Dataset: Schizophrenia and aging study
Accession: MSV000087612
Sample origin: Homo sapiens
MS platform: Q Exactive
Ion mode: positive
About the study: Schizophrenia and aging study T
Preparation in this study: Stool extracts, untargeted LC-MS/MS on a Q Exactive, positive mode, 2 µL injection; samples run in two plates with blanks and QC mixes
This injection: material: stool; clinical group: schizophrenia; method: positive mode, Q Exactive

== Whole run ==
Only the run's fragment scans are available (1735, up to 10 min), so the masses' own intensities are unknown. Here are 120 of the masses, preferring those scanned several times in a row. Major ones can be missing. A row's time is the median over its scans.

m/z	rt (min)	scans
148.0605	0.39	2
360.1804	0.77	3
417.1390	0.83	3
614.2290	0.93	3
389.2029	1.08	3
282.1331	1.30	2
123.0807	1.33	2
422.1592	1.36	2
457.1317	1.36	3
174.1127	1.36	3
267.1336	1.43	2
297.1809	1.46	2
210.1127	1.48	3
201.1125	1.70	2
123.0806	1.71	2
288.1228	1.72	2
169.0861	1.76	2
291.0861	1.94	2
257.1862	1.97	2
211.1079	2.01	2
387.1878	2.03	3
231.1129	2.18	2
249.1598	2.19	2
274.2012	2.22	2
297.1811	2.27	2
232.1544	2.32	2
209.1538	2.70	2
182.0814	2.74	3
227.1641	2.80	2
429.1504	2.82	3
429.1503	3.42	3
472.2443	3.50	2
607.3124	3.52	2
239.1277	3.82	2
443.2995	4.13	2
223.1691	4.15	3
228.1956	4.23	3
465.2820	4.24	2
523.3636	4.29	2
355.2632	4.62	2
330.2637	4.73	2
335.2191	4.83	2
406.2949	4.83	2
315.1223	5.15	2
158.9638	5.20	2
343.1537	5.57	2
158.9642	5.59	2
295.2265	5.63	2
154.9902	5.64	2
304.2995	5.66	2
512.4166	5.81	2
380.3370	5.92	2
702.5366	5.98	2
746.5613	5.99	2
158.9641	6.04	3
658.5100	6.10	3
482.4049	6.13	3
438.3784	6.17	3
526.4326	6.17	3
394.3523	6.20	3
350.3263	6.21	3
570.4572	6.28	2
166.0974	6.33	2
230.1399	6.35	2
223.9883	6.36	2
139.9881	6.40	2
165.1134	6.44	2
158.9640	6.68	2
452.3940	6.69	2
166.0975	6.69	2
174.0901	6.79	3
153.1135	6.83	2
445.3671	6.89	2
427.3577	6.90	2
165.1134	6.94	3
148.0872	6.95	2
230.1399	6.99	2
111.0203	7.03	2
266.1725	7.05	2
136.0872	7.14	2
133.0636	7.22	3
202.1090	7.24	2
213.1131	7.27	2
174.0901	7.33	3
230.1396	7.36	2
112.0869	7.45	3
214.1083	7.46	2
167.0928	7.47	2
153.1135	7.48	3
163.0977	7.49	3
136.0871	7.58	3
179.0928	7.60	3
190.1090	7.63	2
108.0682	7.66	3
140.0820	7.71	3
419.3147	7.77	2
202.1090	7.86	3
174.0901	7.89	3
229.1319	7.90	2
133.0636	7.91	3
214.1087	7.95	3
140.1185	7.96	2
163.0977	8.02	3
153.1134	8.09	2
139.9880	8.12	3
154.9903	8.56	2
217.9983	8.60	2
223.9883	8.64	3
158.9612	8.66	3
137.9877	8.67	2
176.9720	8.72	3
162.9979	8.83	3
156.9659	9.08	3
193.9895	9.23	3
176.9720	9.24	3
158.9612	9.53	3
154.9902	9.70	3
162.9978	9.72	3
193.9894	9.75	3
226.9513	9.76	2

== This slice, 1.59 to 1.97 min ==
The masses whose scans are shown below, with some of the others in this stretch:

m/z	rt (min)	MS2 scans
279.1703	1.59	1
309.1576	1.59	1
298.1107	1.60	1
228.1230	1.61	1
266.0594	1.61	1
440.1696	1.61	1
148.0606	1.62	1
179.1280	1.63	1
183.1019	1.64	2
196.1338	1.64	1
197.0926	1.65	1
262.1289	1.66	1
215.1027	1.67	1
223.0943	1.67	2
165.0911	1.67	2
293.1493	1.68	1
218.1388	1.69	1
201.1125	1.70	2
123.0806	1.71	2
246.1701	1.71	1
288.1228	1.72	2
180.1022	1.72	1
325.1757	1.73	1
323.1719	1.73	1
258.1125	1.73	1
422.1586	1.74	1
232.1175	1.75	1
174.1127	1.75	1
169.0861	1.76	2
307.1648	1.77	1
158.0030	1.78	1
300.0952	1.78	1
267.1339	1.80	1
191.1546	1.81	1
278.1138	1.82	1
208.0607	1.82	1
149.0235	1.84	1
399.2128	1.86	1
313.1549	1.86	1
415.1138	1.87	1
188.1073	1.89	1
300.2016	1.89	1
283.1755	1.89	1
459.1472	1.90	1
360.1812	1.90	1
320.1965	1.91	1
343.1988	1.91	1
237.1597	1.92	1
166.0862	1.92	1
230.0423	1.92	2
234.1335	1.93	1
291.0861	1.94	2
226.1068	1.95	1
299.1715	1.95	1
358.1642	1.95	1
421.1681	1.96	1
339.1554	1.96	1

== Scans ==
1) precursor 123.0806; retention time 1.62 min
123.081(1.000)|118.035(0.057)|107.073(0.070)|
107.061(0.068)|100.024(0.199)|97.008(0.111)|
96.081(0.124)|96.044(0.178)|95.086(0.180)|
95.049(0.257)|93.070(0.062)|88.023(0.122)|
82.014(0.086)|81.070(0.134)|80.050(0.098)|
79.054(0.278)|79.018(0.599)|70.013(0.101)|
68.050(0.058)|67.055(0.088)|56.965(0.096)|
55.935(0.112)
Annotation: Ion C8H11O+, likely [M+H]+ of C8H10O; structure open. Confidence 0.92.
Fragment ions: 123.081 = precursor; 95.086 = C7H11+ loss of CO; 95.049 = C6H7O+ loss of C2H4; 93.070 = C7H9+ loss of CH2O; 81.070 = C6H9+ loss of C2H2O; 79.054 = C6H7+ loss of C2H4O; 79.018 = C5H3O+ loss of C3H8; 67.055 = C5H7+ loss of C3H4O

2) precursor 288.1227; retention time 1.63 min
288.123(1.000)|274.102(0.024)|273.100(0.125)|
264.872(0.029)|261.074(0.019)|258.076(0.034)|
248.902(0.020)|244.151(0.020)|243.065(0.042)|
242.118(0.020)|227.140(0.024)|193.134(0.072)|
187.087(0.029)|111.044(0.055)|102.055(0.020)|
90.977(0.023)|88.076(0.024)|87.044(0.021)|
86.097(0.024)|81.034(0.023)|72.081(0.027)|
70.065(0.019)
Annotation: Ion formula probably C16H18NO4+. Confidence 0.85.
Fragment ions: 288.123 = precursor; 273.100 = C15H15NO4+•; 258.076 = C14H12NO4+ loss of C2H6; 243.065 = C14H11O4+ loss of C2H7N; 242.118 = C15H16NO2+ loss of CH2O2; 111.044 = C6H7O2+; 102.055 = C4H8NO2+; 88.076 = C4H10NO+; 87.044 = C4H7O2+; 86.097 = C5H12N+; 81.034 = C5H5O+; 72.081 = C4H10N+; 70.065 = C4H8N+

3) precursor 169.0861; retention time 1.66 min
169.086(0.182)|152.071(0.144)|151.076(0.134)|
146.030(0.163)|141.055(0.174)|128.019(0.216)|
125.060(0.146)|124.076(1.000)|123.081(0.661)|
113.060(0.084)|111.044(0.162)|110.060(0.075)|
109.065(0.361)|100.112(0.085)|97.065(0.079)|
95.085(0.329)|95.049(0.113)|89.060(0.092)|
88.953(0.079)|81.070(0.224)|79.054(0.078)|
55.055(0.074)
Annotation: Ion C9H13O3+, likely [M+H]+ of C9H12O3; structure open. Confidence 0.71.
Fragment ions: 169.086 = precursor; 151.076 = C9H11O2+ loss of H2O; 141.055 = C7H9O3+ loss of C2H4; 125.060 = C7H9O2+ loss of C2H4O; 123.081 = C8H11O+ loss of CH2O2; 113.060 = C6H9O2+ loss of C3H4O; 111.044 = C6H7O2+ loss of C3H6O; 109.065 = C7H9O+ loss of C2H4O2; 97.065 = C6H9O+ loss of C3H4O2; 95.085 = C7H11+ loss of C2H2O3; 95.049 = C6H7O+ loss of C3H6O2; 89.060 = C4H9O2+ loss of C5H4O; 81.070 = C6H9+ loss of C3H4O3; 79.054 = C6H7+ loss of C3H6O3; 55.055 = C4H7+

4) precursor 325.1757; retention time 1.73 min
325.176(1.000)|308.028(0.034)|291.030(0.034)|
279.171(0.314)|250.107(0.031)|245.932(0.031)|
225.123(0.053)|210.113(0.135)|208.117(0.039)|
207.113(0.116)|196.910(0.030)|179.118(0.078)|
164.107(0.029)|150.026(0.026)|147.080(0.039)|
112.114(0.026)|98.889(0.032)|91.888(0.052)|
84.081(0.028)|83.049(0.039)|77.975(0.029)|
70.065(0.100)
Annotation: Ion formula probably C16H25N2O5+. Confidence 0.61.
Fragment ions: 325.176 = precursor; 279.171 = C15H23N2O3+ loss of CH2O2; 250.107 = C13H16NO4+ loss of C3H9NO; 225.123 = C11H17N2O3+; 210.113 = C11H16NO3+; 207.113 = C11H15N2O2+; 179.118 = C10H15N2O+; 164.107 = C10H14NO+; 147.080 = C10H11O+; 84.081 = C5H10N+; 83.049 = C5H7O+; 70.065 = C4H8N+

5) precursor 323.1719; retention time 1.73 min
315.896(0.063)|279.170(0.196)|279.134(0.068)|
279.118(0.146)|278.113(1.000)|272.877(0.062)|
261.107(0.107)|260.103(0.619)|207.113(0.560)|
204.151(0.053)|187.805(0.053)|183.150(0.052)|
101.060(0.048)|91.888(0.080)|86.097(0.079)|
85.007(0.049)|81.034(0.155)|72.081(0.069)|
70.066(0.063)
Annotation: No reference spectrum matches. Candidate ion formulas, none certain: C15H23N4O4+, score 0.36. Neutral losses: C2H7N to 278.113. By mass alone: 86.097 C5H12N+, 81.034 C5H5O+, 72.081 C4H10N+, 70.066 C4H8N+.

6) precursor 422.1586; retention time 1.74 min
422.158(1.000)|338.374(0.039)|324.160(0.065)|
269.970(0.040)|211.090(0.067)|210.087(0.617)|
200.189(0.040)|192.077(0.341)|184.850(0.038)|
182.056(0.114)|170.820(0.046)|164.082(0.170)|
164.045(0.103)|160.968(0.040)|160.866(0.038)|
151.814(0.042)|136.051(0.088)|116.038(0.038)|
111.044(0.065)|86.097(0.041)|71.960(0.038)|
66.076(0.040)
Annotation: [M+H]+ of C19H24ClN5O4; best candidate, uncertain: O=c1n(CCCN2CCN(c3ccc(O)c(Cl)c3)CC2)nc2n1C=CC(O)C2O. Confidence 0.61. Likely class: Diazinanes.
Fragment ions: 422.158 = precursor; 324.160 = C15H23ClN5O+ loss of C4H2O3; 210.087 = C9H12N3O3+; 192.077 = C9H10N3O2+; 182.056 = C7H8N3O3+; 164.082 = C8H10N3O+; 164.045 = C7H6N3O2+; 136.051 = C6H6N3O+; 86.097 = C5H12N+
Candidates for C19H24ClN5O4 [M+H]+, with the chance of each: O=c1n(CCCN2CCN(c3ccc(O)c(Cl)c3)CC2)nc2n1C=CC(O)C2O: 0.61; something else: 0.39

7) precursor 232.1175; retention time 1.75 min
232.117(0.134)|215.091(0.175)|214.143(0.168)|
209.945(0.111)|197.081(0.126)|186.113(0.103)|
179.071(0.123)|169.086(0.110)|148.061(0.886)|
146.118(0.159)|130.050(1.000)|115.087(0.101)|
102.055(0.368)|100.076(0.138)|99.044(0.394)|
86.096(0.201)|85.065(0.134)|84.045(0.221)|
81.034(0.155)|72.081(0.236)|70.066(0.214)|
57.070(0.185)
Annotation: Ion C10H18NO5+, likely [M+H]+ of C10H17NO5; structure open. Confidence 0.99. Likely class: Carboxylic acids and derivatives.
Fragment ions: 232.117 = precursor; 215.091 = C10H15O5+ loss of NH3; 197.081 = C10H13O4+ loss of H2O + NH3; 186.113 = C9H16NO3+ loss of CH2O2; 179.071 = C10H11O3+ loss of 2 H2O + NH3; 169.086 = C9H13O3+ loss of CH5NO2; 148.061 = C5H10NO4+ loss of C5H8O; 146.118 = C7H16NO2+ loss of C3H2O3; 130.050 = C5H8NO3+; 102.055 = C4H8NO2+; 100.076 = C5H10NO+; 99.044 = C5H7O2+; 86.096 = C5H12N+; 85.065 = C5H9O+; 84.045 = C4H6NO+; 81.034 = C5H5O+; 72.081 = C4H10N+; 70.066 = C4H8N+; 57.070 = C4H9+
Candidates for C10H17NO5 [M+H]+, with the chance of each: CC(C)CC(=O)NC(CCC(=O)O)C(=O)O: 0.28; Glu-C5:0, CCCCC(=O)NC(CCC(=O)O)C(=O)O (in silico): 0.07; 2-(2-methylbutanoylamino)pentanedioic acid, CCC(C)C(=O)NC(CCC(=O)O)C(=O)O: 0.06; something else: 0.59

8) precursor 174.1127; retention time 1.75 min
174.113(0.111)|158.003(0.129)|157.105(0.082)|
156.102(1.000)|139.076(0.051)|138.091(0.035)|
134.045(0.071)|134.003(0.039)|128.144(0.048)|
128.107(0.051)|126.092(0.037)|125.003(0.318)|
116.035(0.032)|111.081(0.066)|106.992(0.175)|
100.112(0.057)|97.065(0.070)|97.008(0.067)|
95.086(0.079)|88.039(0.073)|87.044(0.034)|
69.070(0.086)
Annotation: Ion C8H16NO3+, likely [M+H]+ of C8H15NO3; structure open. Confidence 0.78.
Fragment ions: 174.113 = precursor; 156.102 = C8H14NO2+ loss of H2O; 139.076 = C8H11O2+ loss of H2O + NH3; 128.107 = C7H14NO+ loss of CH2O2; 111.081 = C7H11O+ loss of CH5NO2; 100.112 = C6H14N+ loss of C2H2O3; 97.065 = C6H9O+ loss of C2H7NO2; 95.086 = C7H11+ loss of CH5NO3; 88.039 = C3H6NO2+ loss of C5H10O; 69.070 = C5H9+
Candidates for C8H15NO3 [M+H]+, with the chance of each: 8-amino-3-oxooctanoic acid, NCCCCCC(=O)CC(=O)O: 0.10; something else: 0.90

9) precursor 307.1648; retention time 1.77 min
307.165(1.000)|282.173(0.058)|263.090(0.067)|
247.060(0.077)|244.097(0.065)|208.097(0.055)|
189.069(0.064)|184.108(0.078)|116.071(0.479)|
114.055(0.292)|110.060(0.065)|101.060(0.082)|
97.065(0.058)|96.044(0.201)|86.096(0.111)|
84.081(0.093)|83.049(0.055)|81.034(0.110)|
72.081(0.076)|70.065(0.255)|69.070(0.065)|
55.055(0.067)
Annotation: Ion formula probably C16H23N2O4+. Confidence 0.81.
Fragment ions: 307.165 = precursor; 244.097 = C14H14NO3+; 208.097 = C11H14NO3+ loss of C5H9NO; 116.071 = C5H10NO2+; 114.055 = C5H8NO2+; 110.060 = C6H8NO+; 101.060 = C5H9O2+; 97.065 = C6H9O+; 96.044 = C5H6NO+; 86.096 = C5H12N+; 84.081 = C5H10N+; 83.049 = C5H7O+; 81.034 = C5H5O+; 72.081 = C4H10N+; 70.065 = C4H8N+; 69.070 = C5H9+; 55.055 = C4H7+

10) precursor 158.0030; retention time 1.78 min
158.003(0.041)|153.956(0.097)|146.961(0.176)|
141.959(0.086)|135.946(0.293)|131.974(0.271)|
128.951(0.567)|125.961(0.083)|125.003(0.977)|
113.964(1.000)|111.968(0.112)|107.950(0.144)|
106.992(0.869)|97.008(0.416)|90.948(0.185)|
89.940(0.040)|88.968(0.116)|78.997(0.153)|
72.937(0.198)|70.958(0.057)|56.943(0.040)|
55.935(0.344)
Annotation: Reads as iron adduct ion (FeC5H10O2+). Confidence 0.97.

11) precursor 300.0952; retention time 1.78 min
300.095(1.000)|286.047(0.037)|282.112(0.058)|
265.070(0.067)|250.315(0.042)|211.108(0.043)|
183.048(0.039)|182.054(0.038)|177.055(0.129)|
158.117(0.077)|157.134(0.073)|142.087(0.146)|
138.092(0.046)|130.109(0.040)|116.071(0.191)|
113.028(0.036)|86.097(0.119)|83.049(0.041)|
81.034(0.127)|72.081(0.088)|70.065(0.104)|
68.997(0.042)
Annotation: Ion formula probably C13H15N3NaO4+. This ion alone may not settle the call. Confidence 0.86.
Fragment ions: 300.095 = precursor; 182.054 = C5H9N3NaO3+; 177.055 = C10H9O3+; 142.087 = C7H12NO2+; 138.092 = C8H12NO+; 116.071 = C5H10NO2+; 86.097 = C5H12N+; 83.049 = C5H7O+; 81.034 = C5H5O+; 72.081 = C4H10N+; 70.065 = C4H8N+; 68.997 = C3HO2+

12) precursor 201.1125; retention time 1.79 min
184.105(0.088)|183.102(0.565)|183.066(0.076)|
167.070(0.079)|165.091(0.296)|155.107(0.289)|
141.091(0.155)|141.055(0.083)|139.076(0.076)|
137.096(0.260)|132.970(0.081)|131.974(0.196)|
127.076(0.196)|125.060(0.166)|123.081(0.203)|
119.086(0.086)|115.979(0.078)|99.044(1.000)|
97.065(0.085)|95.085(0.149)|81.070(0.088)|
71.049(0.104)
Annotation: The ion is C10H17O4+. Confidence 1.00.
Fragment ions: 183.102 = C10H15O3+ loss of H2O; 167.070 = C9H11O3+; 165.091 = C10H13O2+ loss of 2 H2O; 155.107 = C9H15O2+ loss of CH2O2; 141.091 = C8H13O2+ loss of C2H4O2; 141.055 = C7H9O3+ loss of C3H8O; 139.076 = C8H11O2+ loss of C2H6O2; 137.096 = C9H13O+ loss of CH2O2 + H2O; 127.076 = C7H11O2+ loss of C3H6O2; 125.060 = C7H9O2+ loss of C3H8O2; 123.081 = C8H11O+ loss of C2H6O3; 119.086 = C9H11+; 99.044 = C5H7O2+; 97.065 = C6H9O+; 95.085 = C7H11+; 81.070 = C6H9+; 71.049 = C4H7O+

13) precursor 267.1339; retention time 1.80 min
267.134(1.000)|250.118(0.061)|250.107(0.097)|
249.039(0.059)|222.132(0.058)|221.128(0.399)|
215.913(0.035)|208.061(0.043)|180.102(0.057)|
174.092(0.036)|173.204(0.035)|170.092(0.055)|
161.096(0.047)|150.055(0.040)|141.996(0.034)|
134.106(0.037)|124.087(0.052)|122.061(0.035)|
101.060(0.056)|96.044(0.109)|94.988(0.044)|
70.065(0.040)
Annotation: Ion C13H19N2O4+, likely [M+H]+ of C13H18N2O4; structure open. Confidence 0.79.
Fragment ions: 267.134 = precursor; 250.107 = C13H16NO4+ loss of NH3; 221.128 = C12H17N2O2+ loss of CH2O2; 208.061 = C10H10NO4+ loss of C3H9N; 180.102 = C10H14NO2+ loss of C3H5NO2; 174.092 = C11H12NO+ loss of C2H7NO3; 161.096 = C11H13O+; 150.055 = C8H8NO2+; 122.061 = C7H8NO+; 101.060 = C5H9O2+; 96.044 = C5H6NO+; 70.065 = C4H8N+

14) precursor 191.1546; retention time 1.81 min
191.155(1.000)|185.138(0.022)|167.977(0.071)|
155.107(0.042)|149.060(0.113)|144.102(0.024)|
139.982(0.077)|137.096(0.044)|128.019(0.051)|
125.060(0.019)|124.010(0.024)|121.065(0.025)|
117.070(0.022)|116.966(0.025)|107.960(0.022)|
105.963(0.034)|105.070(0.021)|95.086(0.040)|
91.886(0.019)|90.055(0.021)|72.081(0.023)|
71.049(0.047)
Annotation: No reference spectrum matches. No formula scored well. By mass alone: 117.070 C9H9+, 105.070 C8H9+, 95.086 C7H11+, 72.081 C4H10N+.

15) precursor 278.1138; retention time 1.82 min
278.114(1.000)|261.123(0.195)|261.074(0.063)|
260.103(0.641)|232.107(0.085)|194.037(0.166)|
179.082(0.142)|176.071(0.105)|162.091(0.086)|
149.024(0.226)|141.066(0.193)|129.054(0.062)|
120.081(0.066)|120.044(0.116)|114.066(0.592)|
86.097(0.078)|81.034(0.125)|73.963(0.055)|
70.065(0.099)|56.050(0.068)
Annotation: Ion C13H16N3O4+, likely [M+H]+ of C13H15N3O4; structure open. Confidence 0.70.
Fragment ions: 278.114 = precursor; 260.103 = C13H14N3O3+ loss of H2O; 232.107 = C12H14N3O2+ loss of CH2O2; 179.082 = C9H11N2O2+ loss of C4H5NO2; 176.071 = C10H10NO2+; 162.091 = C10H12NO+; 149.024 = C8H5O3+; 141.066 = C6H9N2O2+; 129.054 = C6H9O3+; 120.081 = C8H10N+; 120.044 = C7H6NO+; 114.066 = C4H8N3O+; 86.097 = C5H12N+; 81.034 = C5H5O+; 70.065 = C4H8N+; 56.050 = C3H6N+

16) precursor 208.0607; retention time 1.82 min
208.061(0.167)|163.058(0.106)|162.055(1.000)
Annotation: Ion C10H10NO4+, likely [M+H]+ of C10H9NO4; structure open. Confidence 0.94.
Fragment ions: 208.061 = precursor; 162.055 = C9H8NO2+ loss of CH2O2

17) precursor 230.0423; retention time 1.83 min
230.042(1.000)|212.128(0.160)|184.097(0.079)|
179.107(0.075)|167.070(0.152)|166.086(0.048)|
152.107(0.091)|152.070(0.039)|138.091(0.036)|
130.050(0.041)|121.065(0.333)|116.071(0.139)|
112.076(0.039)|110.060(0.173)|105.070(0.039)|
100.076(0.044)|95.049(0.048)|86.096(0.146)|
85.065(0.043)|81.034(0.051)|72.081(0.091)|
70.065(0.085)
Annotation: The ion is C10H9NNaO4+. This ion alone may not settle the call.

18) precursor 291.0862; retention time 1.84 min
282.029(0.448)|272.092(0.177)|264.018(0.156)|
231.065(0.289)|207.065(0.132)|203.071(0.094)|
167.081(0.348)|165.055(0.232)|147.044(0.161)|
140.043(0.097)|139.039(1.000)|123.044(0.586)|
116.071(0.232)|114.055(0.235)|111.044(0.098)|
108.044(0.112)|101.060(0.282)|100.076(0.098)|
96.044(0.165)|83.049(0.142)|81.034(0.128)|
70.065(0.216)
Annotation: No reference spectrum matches. No formula scored well. Neutral losses: C2H4O2 to 231.065. By mass alone: 167.081 C8H11N2O2+, 139.039 C7H7O3+, 123.044 C7H7O2+, 116.071 C5H10NO2+, 114.055 C5H8NO2+, 111.044 C6H7O2+, 108.044 C6H6NO+, 101.060 C5H9O2+, 100.076 C5H10NO+, 96.044 C5H6NO+, 83.049 C5H7O+, 81.034 C5H5O+, 70.065 C4H8N+.

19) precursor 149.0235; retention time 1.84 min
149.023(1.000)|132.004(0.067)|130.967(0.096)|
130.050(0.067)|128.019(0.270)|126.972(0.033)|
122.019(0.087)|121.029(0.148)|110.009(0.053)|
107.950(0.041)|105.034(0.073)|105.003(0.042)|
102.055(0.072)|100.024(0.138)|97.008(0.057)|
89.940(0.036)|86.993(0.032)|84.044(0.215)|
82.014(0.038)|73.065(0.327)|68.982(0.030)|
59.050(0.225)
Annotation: Ion formula probably C8H5O3+. This spectrum alone may not be enough to confirm it.

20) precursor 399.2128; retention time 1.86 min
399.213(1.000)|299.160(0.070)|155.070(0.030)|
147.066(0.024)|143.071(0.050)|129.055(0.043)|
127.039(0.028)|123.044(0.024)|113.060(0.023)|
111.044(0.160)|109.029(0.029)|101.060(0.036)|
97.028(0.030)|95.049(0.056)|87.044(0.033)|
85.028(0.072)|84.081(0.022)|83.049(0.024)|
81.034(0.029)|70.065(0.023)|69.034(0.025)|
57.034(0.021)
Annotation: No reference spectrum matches. Candidate ion formulas, none certain: C19H31N2O7+, score 0.65. Under C19H31N2O7+: assigned ions: 299.160 C14H23N2O5+, 155.070 C8H11O3+, 147.066 C6H11O4+, 143.071 C7H11O3+, 129.055 C6H9O3+, 127.039 C6H7O3+, 123.044 C7H7O2+, 113.060 C6H9O2+, 111.044 C6H7O2+, 109.029 C6H5O2+, 101.060 C5H9O2+, 97.028 C5H5O2+, 95.049 C6H7O+, 87.044 C4H7O2+, 85.028 C4H5O2+, 84.081 C5H10N+, 83.049 C5H7O+, 81.034 C5H5O+, 70.065 C4H8N+, 69.034 C4H5O+, 57.034 C3H5O+.

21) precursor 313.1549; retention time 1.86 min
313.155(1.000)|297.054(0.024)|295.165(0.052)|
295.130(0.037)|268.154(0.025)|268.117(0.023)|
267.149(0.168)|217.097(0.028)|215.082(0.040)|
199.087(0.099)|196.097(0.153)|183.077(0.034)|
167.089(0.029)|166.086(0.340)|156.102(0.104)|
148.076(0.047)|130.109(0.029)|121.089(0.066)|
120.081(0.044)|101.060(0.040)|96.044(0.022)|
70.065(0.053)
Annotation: Ion C18H21N2O3+, likely [M+H]+ of C18H20N2O3; structure open. Confidence 1.00.
Fragment ions: 313.155 = precursor; 267.149 = C17H19N2O+ loss of CH2O2; 217.097 = C12H13N2O2+ loss of C6H8O; 215.082 = C12H11N2O2+ loss of C6H10O; 199.087 = C12H11N2O+; 196.097 = C10H14NO3+; 183.077 = C8H11N2O3+; 166.086 = C9H12NO2+; 156.102 = C8H14NO2+; 148.076 = C9H10NO+; 121.089 = C8H11N+•; 120.081 = C8H10N+; 101.060 = C5H9O2+; 96.044 = C5H6NO+; 70.065 = C4H8N+

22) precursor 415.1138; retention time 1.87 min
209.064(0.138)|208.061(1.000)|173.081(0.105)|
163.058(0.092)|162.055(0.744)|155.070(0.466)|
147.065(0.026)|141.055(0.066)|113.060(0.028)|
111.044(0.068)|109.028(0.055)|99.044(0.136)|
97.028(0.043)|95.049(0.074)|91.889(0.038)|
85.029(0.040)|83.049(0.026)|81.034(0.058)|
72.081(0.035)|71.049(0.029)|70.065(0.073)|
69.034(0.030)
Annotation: Appears at about the same time as scan 16, and together they fit one molecule, C10H9NO4, as [M+H]+ there and [2M+H]+ here. From this scan alone: The ion at 208.061 would be the monomer if this is a proton-bound dimer. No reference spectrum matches. No formula scored well. By mass alone: 155.070 C8H11O3+, 141.055 C7H9O3+, 111.044 C6H7O2+, 109.028 C6H5O2+, 99.044 C5H7O2+, 95.049 C6H7O+, 81.034 C5H5O+, 70.065 C4H8N+.

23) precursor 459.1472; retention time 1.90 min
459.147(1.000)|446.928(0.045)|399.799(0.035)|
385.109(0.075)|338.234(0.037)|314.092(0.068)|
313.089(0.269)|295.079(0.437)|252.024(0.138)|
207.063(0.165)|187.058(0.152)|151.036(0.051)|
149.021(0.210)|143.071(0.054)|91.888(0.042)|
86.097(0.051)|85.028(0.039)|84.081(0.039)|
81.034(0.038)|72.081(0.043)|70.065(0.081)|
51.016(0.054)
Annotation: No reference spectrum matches. No formula scored well. Neutral losses: C6H10O4 to 313.089. By mass alone: 143.071 C7H11O3+, 86.097 C5H12N+, 85.028 C4H5O2+, 84.081 C5H10N+, 81.034 C5H5O+, 72.081 C4H10N+, 70.065 C4H8N+.

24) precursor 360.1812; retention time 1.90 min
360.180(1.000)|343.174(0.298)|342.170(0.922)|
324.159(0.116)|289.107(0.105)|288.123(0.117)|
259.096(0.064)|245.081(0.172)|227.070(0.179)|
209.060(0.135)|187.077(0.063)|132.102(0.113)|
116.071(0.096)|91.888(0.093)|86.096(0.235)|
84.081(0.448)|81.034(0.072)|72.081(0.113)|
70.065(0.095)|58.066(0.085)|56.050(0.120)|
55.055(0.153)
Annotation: Ion C20H26NO5+, likely [M+H]+ of C20H25NO5; structure open. Confidence 0.79.
Fragment ions: 360.180 = precursor; 342.170 = C20H24NO4+ loss of H2O; 324.159 = C20H22NO3+ loss of 2 H2O; 289.107 = C16H17O5+ loss of C4H9N; 288.123 = C16H18NO4+ loss of C4H8O; 259.096 = C15H15O4+; 245.081 = C14H13O4+; 227.070 = C14H11O3+; 132.102 = C6H14NO2+; 116.071 = C5H10NO2+; 86.096 = C5H12N+; 84.081 = C5H10N+; 81.034 = C5H5O+; 72.081 = C4H10N+; 70.065 = C4H8N+; 58.066 = C3H8N+; 56.050 = C3H6N+; 55.055 = C4H7+

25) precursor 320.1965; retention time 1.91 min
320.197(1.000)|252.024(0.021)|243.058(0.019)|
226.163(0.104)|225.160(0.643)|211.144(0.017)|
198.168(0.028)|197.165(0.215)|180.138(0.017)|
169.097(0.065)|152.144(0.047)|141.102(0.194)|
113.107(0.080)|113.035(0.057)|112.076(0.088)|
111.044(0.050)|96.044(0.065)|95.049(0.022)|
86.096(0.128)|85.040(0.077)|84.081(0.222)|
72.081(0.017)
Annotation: The ion is C17H26N3O3+. Confidence 0.95.
Fragment ions: 320.197 = precursor; 225.160 = C12H21N2O2+ loss of C5H5NO; 197.165 = C11H21N2O+; 169.097 = C8H13N2O2+; 152.144 = C10H18N+; 141.102 = C7H13N2O+; 113.107 = C6H13N2+; 113.035 = C4H5N2O2+; 112.076 = C6H10NO+; 111.044 = C6H7O2+; 96.044 = C5H6NO+; 86.096 = C5H12N+; 85.040 = C3H5N2O+; 84.081 = C5H10N+

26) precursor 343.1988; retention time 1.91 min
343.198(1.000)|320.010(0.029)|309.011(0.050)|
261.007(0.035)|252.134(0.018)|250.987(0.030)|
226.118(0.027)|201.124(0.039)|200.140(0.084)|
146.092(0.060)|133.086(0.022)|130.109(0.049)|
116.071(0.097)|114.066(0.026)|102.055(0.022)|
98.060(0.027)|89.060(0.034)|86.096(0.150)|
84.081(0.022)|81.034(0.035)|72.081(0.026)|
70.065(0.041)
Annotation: Ion formula probably C15H27N4O5+. A better scan would help confirm this. Confidence 0.55.
Fragment ions: 343.198 = precursor; 252.134 = C12H18N3O3+ loss of C3H9NO2; 226.118 = C10H16N3O3+; 201.124 = C9H17N2O3+; 200.140 = C9H18N3O2+; 146.092 = C5H12N3O2+; 133.086 = C6H13O3+; 116.071 = C5H10NO2+; 114.066 = C4H8N3O+; 102.055 = C4H8NO2+; 98.060 = C5H8NO+; 89.060 = C4H9O2+; 86.096 = C5H12N+; 84.081 = C5H10N+; 81.034 = C5H5O+; 72.081 = C4H10N+; 70.065 = C4H8N+
Candidates for C15H26N4O5 [M+H]+, with the chance of each: Asn-Ile-Pro, CCC(C)C(NC(=O)C(N)CC(N)=O)C(=O)N1CCCC1C(=O)O: 0.15; Asn-Leu-Pro, CC(C)CC(NC(=O)C(N)CC(N)=O)C(=O)N1CCCC1C(=O)O: 0.05; something else: 0.80

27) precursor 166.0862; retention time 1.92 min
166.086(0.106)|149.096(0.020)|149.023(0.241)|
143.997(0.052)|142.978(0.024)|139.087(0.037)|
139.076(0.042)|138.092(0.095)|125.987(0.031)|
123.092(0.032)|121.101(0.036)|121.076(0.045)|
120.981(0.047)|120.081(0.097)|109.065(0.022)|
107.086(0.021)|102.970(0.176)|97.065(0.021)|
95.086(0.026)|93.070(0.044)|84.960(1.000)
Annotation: The ion is C9H12NO2+. Some main peaks are unassigned, so the spectrum may be mixed.

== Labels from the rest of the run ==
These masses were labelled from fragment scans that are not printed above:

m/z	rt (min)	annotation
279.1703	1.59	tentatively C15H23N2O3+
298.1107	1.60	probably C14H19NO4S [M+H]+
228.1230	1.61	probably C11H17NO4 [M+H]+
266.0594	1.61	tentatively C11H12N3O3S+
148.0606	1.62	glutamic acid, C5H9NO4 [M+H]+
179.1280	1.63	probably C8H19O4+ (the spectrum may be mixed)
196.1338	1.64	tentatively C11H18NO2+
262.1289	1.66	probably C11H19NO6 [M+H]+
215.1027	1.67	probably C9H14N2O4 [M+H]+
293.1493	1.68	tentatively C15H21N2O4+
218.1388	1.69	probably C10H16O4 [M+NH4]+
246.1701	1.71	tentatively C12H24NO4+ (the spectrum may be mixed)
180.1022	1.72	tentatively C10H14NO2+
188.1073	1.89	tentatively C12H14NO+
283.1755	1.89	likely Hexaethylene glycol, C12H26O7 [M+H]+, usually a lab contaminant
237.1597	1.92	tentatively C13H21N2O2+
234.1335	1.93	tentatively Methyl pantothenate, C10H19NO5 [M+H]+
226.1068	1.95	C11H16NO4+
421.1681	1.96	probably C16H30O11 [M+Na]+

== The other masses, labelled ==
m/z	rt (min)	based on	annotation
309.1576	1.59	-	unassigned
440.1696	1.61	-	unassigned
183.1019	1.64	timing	probably [M+H-H2O]+ of the molecule that gives 218.1388 (C10H16O4)
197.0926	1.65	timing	probably [M+H-H2O]+ of the molecule that gives 215.1027 (C9H14N2O4)
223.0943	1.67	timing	probably [M+Na]+ of the molecule that gives 218.1388 (C10H16O4)
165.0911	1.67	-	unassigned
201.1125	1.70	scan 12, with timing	probably [M+H]+ of the molecule that gives 218.1388 (C10H16O4)
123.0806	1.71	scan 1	probably C8H10O [M+H]+
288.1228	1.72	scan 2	tentatively C16H18NO4+
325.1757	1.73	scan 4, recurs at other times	tentatively C16H25N2O5+ (perhaps background, or a peak's tail)
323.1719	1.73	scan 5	unassigned
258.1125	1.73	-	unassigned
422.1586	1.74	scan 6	tentatively O=c1n(CCCN2CCN(c3ccc(O)c(Cl)c3)CC2)nc2n1C=CC(O)C2O, C19H24ClN5O4 [M+H]+
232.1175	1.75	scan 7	probably C10H17NO5 [M+H]+
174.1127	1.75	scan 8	probably C8H15NO3 [M+H]+
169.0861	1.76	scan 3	probably C9H12O3 [M+H]+
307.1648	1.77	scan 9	tentatively C16H23N2O4+
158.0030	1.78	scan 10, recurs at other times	probably an iron adduct ion (perhaps background, or a peak's tail)
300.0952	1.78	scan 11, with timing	probably [M+Na]+ of the molecule that gives 278.1138 (C13H15N3O4)
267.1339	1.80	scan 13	probably C13H18N2O4 [M+H]+
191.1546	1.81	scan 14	unassigned
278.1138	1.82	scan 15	probably C13H15N3O4 [M+H]+
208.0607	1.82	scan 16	probably C10H9NO4 [M+H]+
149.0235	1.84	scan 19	tentatively C8H5O3+
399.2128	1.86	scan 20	unassigned
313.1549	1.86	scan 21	probably C18H20N2O3 [M+H]+
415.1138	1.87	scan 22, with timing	probably [2M+H]+ of the molecule that gives 208.0607 (C10H9NO4)
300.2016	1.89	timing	probably [M+NH4]+ of the molecule that gives 283.1755 (likely Hexaethylene glycol), usually a lab contaminant
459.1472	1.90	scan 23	unassigned
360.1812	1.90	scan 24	probably C20H25NO5 [M+H]+
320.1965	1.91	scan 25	C17H26N3O3+
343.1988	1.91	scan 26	tentatively C15H27N4O5+
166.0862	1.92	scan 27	probably C9H12NO2+ (the spectrum may be mixed)
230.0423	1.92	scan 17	probably C10H9NNaO4+
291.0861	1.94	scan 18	unassigned
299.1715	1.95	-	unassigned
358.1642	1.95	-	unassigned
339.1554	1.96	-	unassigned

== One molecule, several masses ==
- At 1.67 min, 2 masses probably come from one molecule, C9H14N2O4: 215.1027 [M+H]+ and 197.0926 [M+H-H2O]+.
- At 1.69 min, 4 masses probably come from one molecule, C10H16O4: 218.1388 [M+NH4]+, 201.1125 [M+H]+, 223.0943 [M+Na]+ and 183.1019 [M+H-H2O]+.
- At 1.82 min, 2 masses probably come from one molecule, C13H15N3O4: 278.1138 [M+H]+ and 300.0952 [M+Na]+.
- At 1.82 min, 2 masses probably come from one molecule, C10H9NO4: 208.0607 [M+H]+ and 415.1138 [2M+H]+.
- At 1.89 min, 2 masses probably come from one molecule, likely Hexaethylene glycol (C12H26O7), usually a lab contaminant: 283.1755 [M+H]+ and 300.2016 [M+NH4]+.